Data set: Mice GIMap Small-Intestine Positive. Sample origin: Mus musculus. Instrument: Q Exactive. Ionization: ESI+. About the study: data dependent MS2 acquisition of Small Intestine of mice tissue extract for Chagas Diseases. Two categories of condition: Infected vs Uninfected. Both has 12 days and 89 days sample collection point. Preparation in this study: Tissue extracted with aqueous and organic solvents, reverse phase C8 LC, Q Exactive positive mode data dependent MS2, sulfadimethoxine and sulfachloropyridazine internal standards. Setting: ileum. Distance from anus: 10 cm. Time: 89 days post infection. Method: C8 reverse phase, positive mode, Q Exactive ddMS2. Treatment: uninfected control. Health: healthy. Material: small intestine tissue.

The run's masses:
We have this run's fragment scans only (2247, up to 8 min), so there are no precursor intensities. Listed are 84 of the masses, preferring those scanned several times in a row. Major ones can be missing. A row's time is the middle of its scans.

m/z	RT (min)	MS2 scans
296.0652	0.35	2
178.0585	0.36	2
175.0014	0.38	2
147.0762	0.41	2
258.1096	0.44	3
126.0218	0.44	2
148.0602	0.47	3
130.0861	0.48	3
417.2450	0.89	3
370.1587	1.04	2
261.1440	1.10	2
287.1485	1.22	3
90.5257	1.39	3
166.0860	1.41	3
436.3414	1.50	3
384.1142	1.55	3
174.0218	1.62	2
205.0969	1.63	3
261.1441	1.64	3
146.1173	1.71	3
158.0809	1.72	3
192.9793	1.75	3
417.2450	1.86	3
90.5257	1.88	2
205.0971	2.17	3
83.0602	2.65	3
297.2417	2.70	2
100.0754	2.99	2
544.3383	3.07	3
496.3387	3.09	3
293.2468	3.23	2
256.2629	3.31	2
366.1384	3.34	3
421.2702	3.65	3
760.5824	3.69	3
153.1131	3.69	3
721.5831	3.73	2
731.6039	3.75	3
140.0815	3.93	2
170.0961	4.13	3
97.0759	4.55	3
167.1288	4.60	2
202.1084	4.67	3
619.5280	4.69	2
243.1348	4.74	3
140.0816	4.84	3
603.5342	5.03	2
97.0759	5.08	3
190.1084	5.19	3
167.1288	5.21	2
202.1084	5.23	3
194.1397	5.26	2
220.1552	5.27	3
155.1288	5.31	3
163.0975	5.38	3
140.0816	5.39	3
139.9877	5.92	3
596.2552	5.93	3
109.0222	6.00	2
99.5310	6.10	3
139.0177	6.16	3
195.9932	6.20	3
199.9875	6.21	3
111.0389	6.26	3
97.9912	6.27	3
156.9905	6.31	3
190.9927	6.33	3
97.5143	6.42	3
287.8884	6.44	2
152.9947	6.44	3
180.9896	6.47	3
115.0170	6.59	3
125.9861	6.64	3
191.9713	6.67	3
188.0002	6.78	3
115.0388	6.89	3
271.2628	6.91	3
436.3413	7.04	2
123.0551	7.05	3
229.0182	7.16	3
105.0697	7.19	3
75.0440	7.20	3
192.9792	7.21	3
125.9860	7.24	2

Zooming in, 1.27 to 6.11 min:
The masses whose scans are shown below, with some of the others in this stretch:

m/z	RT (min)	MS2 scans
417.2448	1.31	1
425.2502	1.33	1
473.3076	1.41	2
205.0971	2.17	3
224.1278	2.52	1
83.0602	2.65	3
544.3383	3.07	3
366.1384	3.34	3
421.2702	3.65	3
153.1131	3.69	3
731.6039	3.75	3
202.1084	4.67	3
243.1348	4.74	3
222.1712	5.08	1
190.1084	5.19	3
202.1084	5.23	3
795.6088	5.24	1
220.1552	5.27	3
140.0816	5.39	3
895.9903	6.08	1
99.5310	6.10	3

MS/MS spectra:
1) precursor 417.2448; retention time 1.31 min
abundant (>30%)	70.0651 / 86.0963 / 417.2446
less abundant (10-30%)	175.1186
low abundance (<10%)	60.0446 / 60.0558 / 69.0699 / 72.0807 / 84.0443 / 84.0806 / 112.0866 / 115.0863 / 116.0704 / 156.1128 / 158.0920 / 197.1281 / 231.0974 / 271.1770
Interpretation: Ion C17H33N6O6+, likely [M+H]+ of C17H32N6O6; structure open. Class: Polypeptides.
Peak formulas, by exact mass: 417.2446 precursor; 231.0974 C9H15N2O5+ (loss of C8H18N4O); 175.1186 C6H15N4O2+; 158.0920 C6H12N3O2+; 156.1128 C7H14N3O+; 116.0704 C5H10NO2+; 115.0863 C5H11N2O+; 112.0866 C5H10N3+; 86.0963 C5H12N+; 72.0807 C4H10N+; 70.0651 C4H8N+; 69.0699 C5H9+; 60.0446 C2H6NO+

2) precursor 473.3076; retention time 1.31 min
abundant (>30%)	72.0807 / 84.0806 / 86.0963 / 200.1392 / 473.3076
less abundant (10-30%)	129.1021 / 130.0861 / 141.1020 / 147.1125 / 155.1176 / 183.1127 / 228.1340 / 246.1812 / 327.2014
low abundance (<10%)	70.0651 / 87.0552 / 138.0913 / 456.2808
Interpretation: Ion C21H41N6O6+, likely [M+H]+ of C21H40N6O6; structure open. Class: Polypeptides.
Ranked candidates for C21H40N6O6 [M+H]+: CC(C)CC(NC(=O)C(N)CC(N)=O)C(=O)NC(C(=O)NC(CCCCN)C(=O)O)C(C)C (in silico) 0.17; CCC(C)C(NC(=O)C(N)CC(N)=O)C(=O)NC(C(=O)NC(CCCCN)C(=O)O)C(C)C (in silico) 0.05; not listed 0.78
Peak formulas, by exact mass: 473.3076 precursor; 456.2808 C21H38N5O6+ (loss of NH3); 327.2014 C15H27N4O4+ (loss of C6H14N2O2); 246.1812 C11H24N3O3+; 228.1340 C10H18N3O3+; 200.1392 C9H18N3O2+; 183.1127 C9H15N2O2+; 155.1176 C8H15N2O+; 147.1125 C6H15N2O2+; 141.1020 C7H13N2O+; 138.0913 C8H12NO+; 130.0861 C6H12NO2+; 129.1021 C6H13N2O+; 87.0552 C3H7N2O+; 86.0963 C5H12N+; 84.0806 C5H10N+; 72.0807 C4H10N+; 70.0651 C4H8N+

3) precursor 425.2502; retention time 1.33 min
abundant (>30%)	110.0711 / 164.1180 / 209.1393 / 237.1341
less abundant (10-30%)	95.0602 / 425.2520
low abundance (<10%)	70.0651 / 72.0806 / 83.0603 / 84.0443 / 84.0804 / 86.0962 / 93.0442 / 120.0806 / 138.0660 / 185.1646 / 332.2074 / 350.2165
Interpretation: Ion C19H33N6O5+, likely [M+H]+ of C19H32N6O5; structure open.
Ranked candidates for C19H32N6O5 [M+H]+: CC(C)CC(NC(=O)C(NC(=O)C(N)Cc1cnc[nH]1)C(C)C)C(=O)NCC(=O)O (in silico) 0.14; CCC(C)C(NC(=O)C(NC(=O)C(N)Cc1cnc[nH]1)C(C)C)C(=O)NCC(=O)O (in silico) 0.05; not listed 0.81
Peak formulas, by exact mass: 425.2520 precursor; 332.2074 C17H26N5O2+ (loss of C2H7NO3); 237.1341 C11H17N4O2+ (loss of C8H16N2O3); 209.1393 C10H17N4O+; 164.1180 C9H14N3+; 120.0806 C8H10N+; 110.0711 C5H8N3+; 95.0602 C5H7N2+; 93.0442 C5H5N2+; 86.0962 C5H12N+; 84.0804 C5H10N+; 83.0603 C4H7N2+; 72.0806 C4H10N+; 70.0651 C4H8N+

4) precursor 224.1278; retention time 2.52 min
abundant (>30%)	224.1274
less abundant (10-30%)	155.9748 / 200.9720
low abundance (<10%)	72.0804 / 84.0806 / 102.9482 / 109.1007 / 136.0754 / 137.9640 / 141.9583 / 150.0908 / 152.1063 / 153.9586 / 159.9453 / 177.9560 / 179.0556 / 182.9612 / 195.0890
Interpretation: Ion formula probably C12H18NO3+.

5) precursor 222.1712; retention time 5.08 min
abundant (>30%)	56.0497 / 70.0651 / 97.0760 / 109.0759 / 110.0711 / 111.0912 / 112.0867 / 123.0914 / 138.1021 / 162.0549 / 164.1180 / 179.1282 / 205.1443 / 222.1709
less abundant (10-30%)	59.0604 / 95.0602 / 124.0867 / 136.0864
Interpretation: Ion C11H20N5+, likely [M+H]+ of C11H19N5; structure open.
Peak formulas, by exact mass: 222.1709 precursor; 205.1443 C11H17N4+ (loss of NH3); 179.1282 C9H15N4+ (loss of C2H5N); 164.1180 C9H14N3+ (loss of C2H6N2); 138.1021 C7H12N3+ (loss of C4H8N2); 136.0864 C7H10N3+ (loss of C4H10N2); 124.0867 C6H10N3+ (loss of C5H10N2); 123.0914 C7H11N2+ (loss of C4H9N3); 112.0867 C5H10N3+ (loss of C6H10N2); 111.0912 C6H11N2+ (loss of C5H9N3); 110.0711 C5H8N3+ (loss of C6H12N2); 109.0759 C6H9N2+ (loss of C5H11N3); 97.0760 C5H9N2+ (loss of C6H11N3); 95.0602 C5H7N2+ (loss of C6H13N3); 70.0651 C4H8N+ (loss of C7H12N4); 59.0604 C2H7N2+ (loss of C9H13N3); 56.0497 C3H6N+ (loss of C8H14N4)

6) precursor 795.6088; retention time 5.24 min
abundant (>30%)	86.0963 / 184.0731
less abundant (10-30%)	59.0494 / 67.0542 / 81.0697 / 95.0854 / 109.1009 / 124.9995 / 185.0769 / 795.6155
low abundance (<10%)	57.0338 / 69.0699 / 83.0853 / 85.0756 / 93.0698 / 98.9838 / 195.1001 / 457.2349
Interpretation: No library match. Formula: undetermined. Fragments with one fitting formula: 109.1009 C8H13+, 95.0854 C7H11+, 86.0963 C5H12N+, 83.0853 C6H11+, 81.0697 C6H9+, 69.0699 C5H9+, 67.0542 C5H7+, 59.0494 C3H7O+, 57.0338 C3H5O+.

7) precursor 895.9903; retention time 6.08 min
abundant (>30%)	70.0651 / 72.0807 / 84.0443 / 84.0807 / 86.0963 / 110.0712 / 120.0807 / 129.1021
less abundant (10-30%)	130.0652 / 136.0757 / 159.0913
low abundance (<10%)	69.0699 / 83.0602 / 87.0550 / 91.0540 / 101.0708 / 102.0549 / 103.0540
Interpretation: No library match. Formula: undetermined. Fragments with one fitting formula: 159.0913 C10H11N2+, 136.0757 C8H10NO+, 130.0652 C9H8N+, 129.1021 C6H13N2O+, 120.0807 C8H10N+, 110.0712 C5H8N3+, 103.0540 C8H7+, 102.0549 C4H8NO2+, 101.0708 C4H9N2O+, 91.0540 C7H7+, 87.0550 C3H7N2O+, 86.0963 C5H12N+, 84.0807 C5H10N+, 84.0443 C4H6NO+, 83.0602 C4H7N2+, 72.0807 C4H10N+, 70.0651 C4H8N+, 69.0699 C5H9+.

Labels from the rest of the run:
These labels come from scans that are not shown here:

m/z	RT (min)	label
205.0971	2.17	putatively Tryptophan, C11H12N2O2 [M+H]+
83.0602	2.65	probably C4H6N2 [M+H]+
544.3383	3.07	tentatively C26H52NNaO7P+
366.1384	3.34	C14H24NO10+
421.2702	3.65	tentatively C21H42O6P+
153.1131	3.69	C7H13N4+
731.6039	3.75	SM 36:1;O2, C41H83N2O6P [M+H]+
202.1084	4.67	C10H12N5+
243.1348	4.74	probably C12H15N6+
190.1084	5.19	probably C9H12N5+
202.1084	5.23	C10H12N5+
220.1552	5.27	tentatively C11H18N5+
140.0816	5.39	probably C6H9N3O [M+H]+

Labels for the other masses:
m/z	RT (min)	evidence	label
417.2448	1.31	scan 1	probably C17H32N6O6 [M+H]+
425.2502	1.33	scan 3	probably C19H32N6O5 [M+H]+
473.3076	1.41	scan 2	probably C21H40N6O6 [M+H]+
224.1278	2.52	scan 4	tentatively C12H18NO3+
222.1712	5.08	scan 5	probably C11H19N5 [M+H]+
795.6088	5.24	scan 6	unknown
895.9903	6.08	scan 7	unknown
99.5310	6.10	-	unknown